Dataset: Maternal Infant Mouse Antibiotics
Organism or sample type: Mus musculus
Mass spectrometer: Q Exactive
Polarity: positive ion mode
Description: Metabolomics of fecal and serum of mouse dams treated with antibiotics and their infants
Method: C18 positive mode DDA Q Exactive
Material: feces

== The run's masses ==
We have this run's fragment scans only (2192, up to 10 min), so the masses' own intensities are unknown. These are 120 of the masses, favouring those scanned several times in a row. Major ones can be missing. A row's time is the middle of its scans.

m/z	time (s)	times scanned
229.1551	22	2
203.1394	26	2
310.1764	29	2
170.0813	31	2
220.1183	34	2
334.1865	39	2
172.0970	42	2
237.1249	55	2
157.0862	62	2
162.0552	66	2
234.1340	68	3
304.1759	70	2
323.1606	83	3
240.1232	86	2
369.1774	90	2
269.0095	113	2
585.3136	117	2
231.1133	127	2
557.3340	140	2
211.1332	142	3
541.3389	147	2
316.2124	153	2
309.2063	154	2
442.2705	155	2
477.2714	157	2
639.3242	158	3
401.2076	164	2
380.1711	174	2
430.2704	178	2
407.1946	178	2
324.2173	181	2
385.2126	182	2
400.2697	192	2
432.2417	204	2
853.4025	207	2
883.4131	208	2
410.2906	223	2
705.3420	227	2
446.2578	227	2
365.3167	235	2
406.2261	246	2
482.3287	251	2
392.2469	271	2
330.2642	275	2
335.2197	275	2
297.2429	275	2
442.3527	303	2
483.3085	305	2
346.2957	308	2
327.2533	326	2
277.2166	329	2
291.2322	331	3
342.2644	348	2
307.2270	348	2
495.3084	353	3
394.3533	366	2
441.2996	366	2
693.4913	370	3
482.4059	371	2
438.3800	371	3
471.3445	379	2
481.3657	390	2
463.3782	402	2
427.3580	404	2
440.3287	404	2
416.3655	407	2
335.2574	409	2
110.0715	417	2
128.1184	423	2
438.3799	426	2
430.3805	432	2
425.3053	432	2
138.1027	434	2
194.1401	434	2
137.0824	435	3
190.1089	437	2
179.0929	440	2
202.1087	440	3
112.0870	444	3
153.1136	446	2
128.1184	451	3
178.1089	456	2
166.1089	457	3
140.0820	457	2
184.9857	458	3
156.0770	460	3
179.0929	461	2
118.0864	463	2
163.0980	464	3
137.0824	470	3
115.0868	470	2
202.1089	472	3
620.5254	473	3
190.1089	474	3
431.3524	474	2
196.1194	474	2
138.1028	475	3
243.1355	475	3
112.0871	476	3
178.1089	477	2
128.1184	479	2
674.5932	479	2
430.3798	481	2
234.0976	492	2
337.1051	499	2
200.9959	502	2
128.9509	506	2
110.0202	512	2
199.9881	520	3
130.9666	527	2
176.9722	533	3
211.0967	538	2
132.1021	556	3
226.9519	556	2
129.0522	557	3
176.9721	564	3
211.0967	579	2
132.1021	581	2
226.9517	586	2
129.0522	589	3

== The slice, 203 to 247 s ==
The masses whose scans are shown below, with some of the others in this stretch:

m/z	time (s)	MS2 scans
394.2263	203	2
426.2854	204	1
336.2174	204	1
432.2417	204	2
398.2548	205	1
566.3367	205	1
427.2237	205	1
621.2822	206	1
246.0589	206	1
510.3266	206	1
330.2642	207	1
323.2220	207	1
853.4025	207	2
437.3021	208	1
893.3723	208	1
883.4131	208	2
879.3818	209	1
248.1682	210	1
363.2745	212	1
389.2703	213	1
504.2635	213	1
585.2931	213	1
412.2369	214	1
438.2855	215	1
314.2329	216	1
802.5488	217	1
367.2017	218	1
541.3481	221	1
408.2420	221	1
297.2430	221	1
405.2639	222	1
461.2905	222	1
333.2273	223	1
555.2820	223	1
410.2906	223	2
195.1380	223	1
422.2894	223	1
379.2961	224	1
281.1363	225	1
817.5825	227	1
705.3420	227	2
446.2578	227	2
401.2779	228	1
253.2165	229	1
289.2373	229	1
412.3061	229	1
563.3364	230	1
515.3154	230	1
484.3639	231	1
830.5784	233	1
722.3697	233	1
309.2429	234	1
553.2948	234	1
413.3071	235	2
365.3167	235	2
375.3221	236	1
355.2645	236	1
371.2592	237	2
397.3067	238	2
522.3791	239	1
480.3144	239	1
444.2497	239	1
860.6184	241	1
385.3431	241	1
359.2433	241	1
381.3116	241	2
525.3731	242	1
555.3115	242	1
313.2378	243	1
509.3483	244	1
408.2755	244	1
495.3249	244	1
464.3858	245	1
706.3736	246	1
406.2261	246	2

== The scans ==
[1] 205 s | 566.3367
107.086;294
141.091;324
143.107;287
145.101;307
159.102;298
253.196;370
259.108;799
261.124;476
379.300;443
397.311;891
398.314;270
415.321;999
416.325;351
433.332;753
Best ion formula, uncertain: C27H52NO9S+. Likely class: Steroids and steroid derivatives.
Peak formulas, by exact mass:
107.086 C8H11+
141.091 C8H13O2+
143.107 C8H15O2+
145.101 C11H13+
159.102 C8H15O3+
253.196 C19H25+

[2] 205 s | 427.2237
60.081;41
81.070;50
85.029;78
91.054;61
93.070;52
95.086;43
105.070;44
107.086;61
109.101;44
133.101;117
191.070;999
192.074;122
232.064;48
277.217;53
Best ion formula, uncertain: C24H31N2O5+.
Peak formulas, by exact mass:
60.081 C3H10N+
81.070 C6H9+
85.029 C4H5O2+
91.054 C7H7+
93.070 C7H9+
95.086 C7H11+
105.070 C8H9+
107.086 C8H11+
109.101 C8H13+
133.101 C10H13+
191.070 C11H11O3+

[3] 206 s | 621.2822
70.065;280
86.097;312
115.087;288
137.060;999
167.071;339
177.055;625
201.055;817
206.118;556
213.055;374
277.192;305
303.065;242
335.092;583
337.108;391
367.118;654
Small ions: 167.071 C9H11O3+, 137.060 C8H9O2+, 115.087 C5H11N2O+, 86.097 C5H12N+, 70.065 C4H8N+. Commonly read as 86.097 (leucine or isoleucine immonium), 70.065 (proline immonium), though other structures fit. No confident formula. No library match.

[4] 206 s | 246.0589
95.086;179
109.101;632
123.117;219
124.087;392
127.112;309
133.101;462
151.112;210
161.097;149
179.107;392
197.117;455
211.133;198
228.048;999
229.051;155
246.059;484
Neutral losses: H2O to 228.048. No confident formula. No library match.

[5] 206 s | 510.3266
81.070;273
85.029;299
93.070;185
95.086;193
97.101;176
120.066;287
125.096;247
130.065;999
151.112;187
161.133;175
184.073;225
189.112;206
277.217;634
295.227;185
Best ion formula, uncertain: C24H48NO10+. A better scan would help confirm this.
Peak formulas, by exact mass:
81.070 C6H9+
85.029 C4H5O2+
93.070 C7H9+
95.086 C7H11+
97.101 C7H13+
125.096 C8H13O+
151.112 C10H15O+
161.133 C12H17+
189.112 C9H17O4+
277.217 C18H29O2+

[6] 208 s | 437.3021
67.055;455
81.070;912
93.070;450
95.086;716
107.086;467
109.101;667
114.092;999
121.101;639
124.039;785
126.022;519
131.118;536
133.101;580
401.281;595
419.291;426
Best ion formula, uncertain: C24H41N2O5+. Another ion of the same compound would help confirm this.
Peak formulas, by exact mass:
67.055 C5H7+
81.070 C6H9+
93.070 C7H9+
95.086 C7H11+
107.086 C8H11+
109.101 C8H13+
114.092 C6H12NO+
124.039 C6H6NO2+
131.118 C6H15N2O+
133.101 C10H13+
401.281 C24H37N2O3+ (loss of 2 H2O)
419.291 C24H39N2O4+ (loss of H2O)

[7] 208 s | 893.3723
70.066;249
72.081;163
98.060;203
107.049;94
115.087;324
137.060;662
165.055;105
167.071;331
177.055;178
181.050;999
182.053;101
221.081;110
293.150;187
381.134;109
Small ions: 167.071 C9H11O3+, 137.060 C8H9O2+, 115.087 C5H11N2O+, 107.049 C7H7O+, 98.060 C5H8NO+, 72.081 C4H10N+, 70.066 C4H8N+. Commonly read as 70.066 (proline immonium), though other structures fit. No confident formula. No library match.

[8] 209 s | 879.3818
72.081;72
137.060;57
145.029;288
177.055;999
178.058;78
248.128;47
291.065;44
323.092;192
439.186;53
Small ions: 137.060 C8H9O2+, 72.081 C4H10N+. No confident formula. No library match.

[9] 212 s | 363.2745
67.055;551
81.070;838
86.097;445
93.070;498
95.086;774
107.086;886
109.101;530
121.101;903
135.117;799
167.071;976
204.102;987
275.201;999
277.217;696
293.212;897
Small ions: 135.117 C10H15+, 109.101 C8H13+, 107.086 C8H11+, 95.086 C7H11+, 93.070 C7H9+, 86.097 C5H12N+, 81.070 C6H9+, 67.055 C5H7+. Commonly read as 86.097 (leucine or isoleucine immonium), though other structures fit. No confident formula. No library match.

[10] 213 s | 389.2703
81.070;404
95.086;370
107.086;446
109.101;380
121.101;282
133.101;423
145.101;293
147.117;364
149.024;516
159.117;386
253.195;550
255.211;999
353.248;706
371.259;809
Composition C24H37O4+; not identified further.
Peak formulas, by exact mass:
81.070 C6H9+
95.086 C7H11+
107.086 C8H11+
109.101 C8H13+
133.101 C10H13+
145.101 C11H13+
147.117 C11H15+
149.024 C8H5O3+
159.117 C12H15+
253.195 C19H25+
255.211 C19H27+
353.248 C24H33O2+ (loss of 2 H2O)
371.259 C24H35O3+ (loss of H2O)

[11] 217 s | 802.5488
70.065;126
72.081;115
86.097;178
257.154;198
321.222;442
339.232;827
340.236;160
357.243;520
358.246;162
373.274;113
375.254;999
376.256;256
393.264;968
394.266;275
Likely formula C23H36O5 ([2M+NH4]+, ion C46H76NO10+). Another ion of the same compound would help confirm this.
Peak formulas, by exact mass:
70.065 C4H8N+
72.081 C4H10N+
86.097 C5H12N+
257.154 C17H21O2+
321.222 C23H29O+
339.232 C23H31O2+
357.243 C23H33O3+
373.274 C24H37O3+
375.254 C23H35O4+
393.264 C23H37O5+

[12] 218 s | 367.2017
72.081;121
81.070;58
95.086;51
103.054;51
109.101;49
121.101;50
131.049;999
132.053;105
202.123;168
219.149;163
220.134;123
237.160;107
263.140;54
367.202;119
Likely formula C22H26N2O3 ([M+H]+, ion C22H27N2O3+).
Peak formulas, by exact mass:
72.081 C4H10N+
81.070 C6H9+
95.086 C7H11+
103.054 C8H7+
109.101 C8H13+
131.049 C9H7O+
202.123 C13H16NO+
219.149 C13H19N2O+
220.134 C13H18NO2+
237.160 C13H21N2O2+
263.140 C14H19N2O3+
367.202 C22H27N2O3+ (precursor)
Chance of each structure for C22H26N2O3 [M+H]+:
O=C(C=Cc1ccccc1)NCCCCNC(=O)CCc1ccc(O)cc1 (in silico): 0.13
O=C(C=Cc1ccccc1)NCCCCNC(=O)C(O)Cc1ccccc1 (in silico): 0.05
not listed: 0.82

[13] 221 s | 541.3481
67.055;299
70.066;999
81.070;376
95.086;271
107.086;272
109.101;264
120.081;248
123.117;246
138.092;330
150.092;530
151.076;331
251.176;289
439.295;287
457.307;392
Small ions: 151.076 C9H11O2+, 150.092 C9H12NO+, 138.092 C8H12NO+, 123.117 C9H15+, 120.081 C8H10N+, 109.101 C8H13+, 107.086 C8H11+, 95.086 C7H11+, 81.070 C6H9+, 70.066 C4H8N+, 67.055 C5H7+. Commonly read as 120.081 (phenylalanine immonium), 70.066 (proline immonium), though other structures fit. Formula candidates: C28H49N2O8+, score 0.23. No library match.

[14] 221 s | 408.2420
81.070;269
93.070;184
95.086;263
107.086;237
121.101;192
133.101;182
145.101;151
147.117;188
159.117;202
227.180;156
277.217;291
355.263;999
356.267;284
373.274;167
Small ions: 159.117 C12H15+, 147.117 C11H15+, 145.101 C11H13+, 133.101 C10H13+, 107.086 C8H11+, 95.086 C7H11+, 93.070 C7H9+, 81.070 C6H9+. No confident formula. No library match.

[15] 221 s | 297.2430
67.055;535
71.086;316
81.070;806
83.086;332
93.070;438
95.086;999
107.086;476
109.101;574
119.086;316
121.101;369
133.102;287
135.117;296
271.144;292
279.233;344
Tentatively the lipid FA 18:1;O2 (C18H34O4, [M+H-H2O]+).
Peak formulas, by exact mass:
67.055 C5H7+
71.086 C5H11+
81.070 C6H9+
83.086 C6H11+
93.070 C7H9+
95.086 C7H11+
107.086 C8H11+
109.101 C8H13+
119.086 C9H11+
133.102 C10H13+
135.117 C10H15+
279.233 C18H31O2+ (loss of H2O)

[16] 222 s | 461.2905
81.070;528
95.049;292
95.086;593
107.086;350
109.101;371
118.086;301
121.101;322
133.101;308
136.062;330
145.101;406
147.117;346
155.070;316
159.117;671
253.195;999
Small ions: 159.117 C12H15+, 155.070 C8H11O3+, 147.117 C11H15+, 145.101 C11H13+, 136.062 C5H6N5+, 133.101 C10H13+, 118.086 C5H12NO2+, 109.101 C8H13+, 107.086 C8H11+, 95.086 C7H11+, 95.049 C6H7O+, 81.070 C6H9+. Commonly read as 136.062 (protonated adenine), though other structures fit. No confident formula. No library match.

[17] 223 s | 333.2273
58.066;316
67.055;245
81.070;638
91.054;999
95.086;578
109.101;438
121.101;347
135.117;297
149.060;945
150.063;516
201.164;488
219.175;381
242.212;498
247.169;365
Small ions: 109.101 C8H13+, 95.086 C7H11+, 91.054 C7H7+, 81.070 C6H9+, 67.055 C5H7+, 58.066 C3H8N+. Commonly read as 91.054 (benzyl or tropylium), though other structures fit. No confident formula. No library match.

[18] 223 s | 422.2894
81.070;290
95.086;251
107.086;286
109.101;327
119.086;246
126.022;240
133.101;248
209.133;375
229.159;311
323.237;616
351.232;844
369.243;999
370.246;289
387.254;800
Tentatively 3a-7,12-diketo-cholanic-acid, CC(CCC(=O)O)C1CCC2C3C(=O)CC4CC(O)CCC4(C)C3CC(=O)C12C or a related isomer (C24H36O5, [M+NH4]+). Likely class: Steroids and steroid derivatives.
Peak formulas, by exact mass:
81.070 C6H9+
95.086 C7H11+
107.086 C8H11+
109.101 C8H13+
119.086 C9H11+
133.101 C10H13+
209.133 C16H17+
229.159 C16H21O+
323.237 C23H31O+
351.232 C24H31O2+
369.243 C24H33O3+ (loss of 2 H2O + NH3)
387.254 C24H35O4+ (loss of H2O + NH3)
Chance of each structure for C24H36O5 [M+NH4]+:
3a-7,12-diketo-cholanic-acid, CC(CCC(=O)O)C1CCC2C3C(=O)CC4CC(O)CCC4(C)C3CC(=O)C12C: 0.33
3alpha-Hydroxy-1,7-dioxo-5beta-cholan-24-oic Acid, CC(CCC(=O)O)C1CCC2C3C(=O)CC4CC(O)CC(=O)C4(C)C3CCC12C: 0.05
CC(CCC(=O)O)C1CCC2C3CC(=O)C4CC(=O)CCC4(C)C3CC(O)C12C: 0.03
not listed: 0.59

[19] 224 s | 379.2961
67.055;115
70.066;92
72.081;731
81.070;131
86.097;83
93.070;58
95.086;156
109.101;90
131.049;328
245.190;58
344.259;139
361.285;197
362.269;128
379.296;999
Likely formula C22H38N2O3 ([M+H]+, ion C22H39N2O3+).
Peak formulas, by exact mass:
67.055 C5H7+
70.066 C4H8N+
72.081 C4H10N+
81.070 C6H9+
86.097 C5H12N+
93.070 C7H9+
95.086 C7H11+
109.101 C8H13+
131.049 C9H7O+
245.190 C17H25O+
344.259 C22H34NO2+ (loss of H2O + NH3)
361.285 C22H37N2O2+ (loss of H2O)
362.269 C22H36NO3+ (loss of NH3)
379.296 C22H39N2O3+ (precursor)

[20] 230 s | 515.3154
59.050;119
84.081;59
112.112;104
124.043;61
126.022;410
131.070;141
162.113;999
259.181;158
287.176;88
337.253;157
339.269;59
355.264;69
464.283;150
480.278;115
Best ion formula, uncertain: C26H47N2O6S+. Likely class: Steroids and steroid derivatives.
Peak formulas, by exact mass:
59.050 C3H7O+
84.081 C5H10N+
112.112 C7H14N+
124.043 C3H10NO2S+
126.022 C2H8NO3S+
131.070 C6H11O3+
162.113 C7H16NO3+
259.181 C16H23N2O+
339.269 C24H35O+
355.264 C24H35O2+
480.278 C26H42NO5S+ (loss of H2O + NH3)

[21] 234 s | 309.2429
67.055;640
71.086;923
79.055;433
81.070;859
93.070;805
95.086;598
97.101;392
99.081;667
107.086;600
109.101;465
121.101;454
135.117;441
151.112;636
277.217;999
Tentatively the lipid FA 18:3;O methyl ester (C19H32O3, [M+H]+).
Peak formulas, by exact mass:
67.055 C5H7+
71.086 C5H11+
79.055 C6H7+
81.070 C6H9+
93.070 C7H9+
95.086 C7H11+
97.101 C7H13+
99.081 C6H11O+
107.086 C8H11+
109.101 C8H13+
135.117 C10H15+
151.112 C10H15O+
277.217 C18H29O2+ (loss of CH4O)

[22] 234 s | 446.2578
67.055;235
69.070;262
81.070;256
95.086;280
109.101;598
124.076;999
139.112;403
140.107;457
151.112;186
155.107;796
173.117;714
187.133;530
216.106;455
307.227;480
Likely formula C22H39NO6S ([M+H]+, ion C22H40NO6S+). A better scan would help confirm this.
Peak formulas, by exact mass:
67.055 C5H7+
69.070 C5H9+
81.070 C6H9+
95.086 C7H11+
109.101 C8H13+
124.076 C7H10NO+
139.112 C9H15O+
140.107 C8H14NO+
151.112 C10H15O+
155.107 C9H15O2+
173.117 C9H17O3+
187.133 C10H19O3+
216.106 C10H18NO2S+
307.227 C19H31O3+

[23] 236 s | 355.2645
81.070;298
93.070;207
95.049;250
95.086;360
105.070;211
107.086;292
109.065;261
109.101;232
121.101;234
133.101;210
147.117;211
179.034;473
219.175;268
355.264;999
Composition C24H35O2+; not identified further.
Peak formulas, by exact mass:
81.070 C6H9+
93.070 C7H9+
95.049 C6H7O+
95.086 C7H11+
105.070 C8H9+
107.086 C8H11+
109.065 C7H9O+
109.101 C8H13+
133.101 C10H13+
147.117 C11H15+
219.175 C15H23O+
355.264 C24H35O2+ (precursor)

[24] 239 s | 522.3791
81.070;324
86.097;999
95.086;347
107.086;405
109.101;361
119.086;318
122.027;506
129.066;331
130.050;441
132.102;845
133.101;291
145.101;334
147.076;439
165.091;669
Best ion formula, uncertain: C30H52NO6+. Likely class: Steroids and steroid derivatives.
Peak formulas, by exact mass:
81.070 C6H9+
86.097 C5H12N+
95.086 C7H11+
107.086 C8H11+
109.101 C8H13+
119.086 C9H11+
130.050 C5H8NO3+
132.102 C6H14NO2+
133.101 C10H13+
145.101 C11H13+
165.091 C10H13O2+

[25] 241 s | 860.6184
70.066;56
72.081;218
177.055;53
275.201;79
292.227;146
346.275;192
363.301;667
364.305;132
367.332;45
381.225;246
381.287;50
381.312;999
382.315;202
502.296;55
Small ions: 72.081 C4H10N+, 70.066 C4H8N+. No confident formula. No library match.

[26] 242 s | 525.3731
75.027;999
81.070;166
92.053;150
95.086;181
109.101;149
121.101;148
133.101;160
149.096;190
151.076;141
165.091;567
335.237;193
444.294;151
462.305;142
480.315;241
Neutral losses: C2H7N to 480.315. Small ions: 165.091 C10H13O2+, 151.076 C9H11O2+, 149.096 C10H13O+, 133.101 C10H13+, 109.101 C8H13+, 95.086 C7H11+, 81.070 C6H9+. Formula candidates: C29H53N2O4S+, score 0.50. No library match.

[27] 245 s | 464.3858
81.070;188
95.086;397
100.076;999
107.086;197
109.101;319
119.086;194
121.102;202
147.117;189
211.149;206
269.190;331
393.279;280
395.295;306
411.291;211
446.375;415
Neutral losses: H2O to 446.375. Formula candidates: C27H50N3O3+, score 0.76. The first would be C27H49N3O3 as [M+H]+. Assuming C27H50N3O3+: assigned product ions: 446.375 C27H48N3O2+, 211.149 C16H19+, 147.117 C11H15+, 119.086 C9H11+, 109.101 C8H13+, 107.086 C8H11+, 100.076 C5H10NO+, 95.086 C7H11+, 81.070 C6H9+. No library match.

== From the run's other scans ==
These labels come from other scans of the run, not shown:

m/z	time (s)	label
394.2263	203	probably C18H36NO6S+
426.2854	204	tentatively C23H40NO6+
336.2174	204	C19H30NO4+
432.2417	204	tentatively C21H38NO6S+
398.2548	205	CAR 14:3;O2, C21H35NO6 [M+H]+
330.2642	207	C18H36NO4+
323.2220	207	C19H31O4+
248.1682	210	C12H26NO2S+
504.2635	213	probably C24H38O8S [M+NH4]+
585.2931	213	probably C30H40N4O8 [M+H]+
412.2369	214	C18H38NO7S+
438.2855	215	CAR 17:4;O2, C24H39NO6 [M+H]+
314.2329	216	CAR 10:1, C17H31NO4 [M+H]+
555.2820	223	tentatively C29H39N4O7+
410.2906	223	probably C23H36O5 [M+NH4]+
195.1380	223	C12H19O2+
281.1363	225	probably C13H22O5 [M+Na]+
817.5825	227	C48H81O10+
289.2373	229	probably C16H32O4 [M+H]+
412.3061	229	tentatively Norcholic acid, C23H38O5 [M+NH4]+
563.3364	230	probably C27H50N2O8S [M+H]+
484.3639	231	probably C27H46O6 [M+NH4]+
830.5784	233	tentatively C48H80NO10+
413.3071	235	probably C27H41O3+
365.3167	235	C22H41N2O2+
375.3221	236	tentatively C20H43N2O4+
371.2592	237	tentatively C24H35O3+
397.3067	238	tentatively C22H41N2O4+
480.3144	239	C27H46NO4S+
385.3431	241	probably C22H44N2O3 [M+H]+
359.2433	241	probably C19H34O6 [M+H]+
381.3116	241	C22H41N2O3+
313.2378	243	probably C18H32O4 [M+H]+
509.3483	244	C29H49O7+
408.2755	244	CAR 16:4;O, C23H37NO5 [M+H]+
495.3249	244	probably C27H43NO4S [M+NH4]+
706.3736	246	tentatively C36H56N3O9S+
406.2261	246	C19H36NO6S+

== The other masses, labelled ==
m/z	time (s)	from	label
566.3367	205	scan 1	tentatively C27H52NO9S+
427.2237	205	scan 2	tentatively C24H31N2O5+
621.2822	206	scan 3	no label
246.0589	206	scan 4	no label
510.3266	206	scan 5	tentatively C24H48NO10+
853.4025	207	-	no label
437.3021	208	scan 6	tentatively C24H41N2O5+
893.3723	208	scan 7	no label
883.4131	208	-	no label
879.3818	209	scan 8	no label
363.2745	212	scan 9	no label
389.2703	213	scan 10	C24H37O4+
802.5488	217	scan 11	probably C23H36O5 [2M+NH4]+
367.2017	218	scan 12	probably C22H26N2O3 [M+H]+
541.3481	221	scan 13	no label
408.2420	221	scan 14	no label
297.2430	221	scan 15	tentatively FA 18:1;O2, C18H34O4 [M+H-H2O]+
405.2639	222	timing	probably [M+H]+ of the molecule that gives 422.2894 (tentatively 3a-7,12-diketo-cholanic-acid or an isomer)
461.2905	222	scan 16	no label
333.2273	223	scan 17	no label
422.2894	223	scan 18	tentatively 3a-7,12-diketo-cholanic-acid or an isomer, C24H36O5 [M+NH4]+
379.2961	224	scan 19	probably C22H38N2O3 [M+H]+
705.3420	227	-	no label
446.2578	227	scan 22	probably C22H39NO6S [M+H]+
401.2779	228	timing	probably [M+Na]+ of the molecule that gives 379.2961 (C22H38N2O3)
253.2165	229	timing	probably [M+H-2H2O]+ of the molecule that gives 289.2373 (C16H32O4)
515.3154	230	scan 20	tentatively C26H47N2O6S+
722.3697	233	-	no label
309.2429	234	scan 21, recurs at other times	tentatively FA 18:3;O methyl ester, C19H32O3 [M+H]+ (perhaps background, or a peak's tail)
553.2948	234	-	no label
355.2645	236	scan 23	C24H35O2+
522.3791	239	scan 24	tentatively C30H52NO6+
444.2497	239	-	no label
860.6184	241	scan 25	no label
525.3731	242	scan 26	no label
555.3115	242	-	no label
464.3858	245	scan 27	no label

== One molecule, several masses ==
- At 223 s, 2 masses probably come from one molecule, tentatively 3a-7,12-diketo-cholanic-acid or an isomer (C24H36O5): 422.2894 [M+NH4]+ and 405.2639 [M+H]+.
- At 224 s, 2 masses probably come from one molecule, C22H38N2O3: 379.2961 [M+H]+ and 401.2779 [M+Na]+.
- At 229 s, 2 masses probably come from one molecule, C16H32O4: 289.2373 [M+H]+ and 253.2165 [M+H-2H2O]+.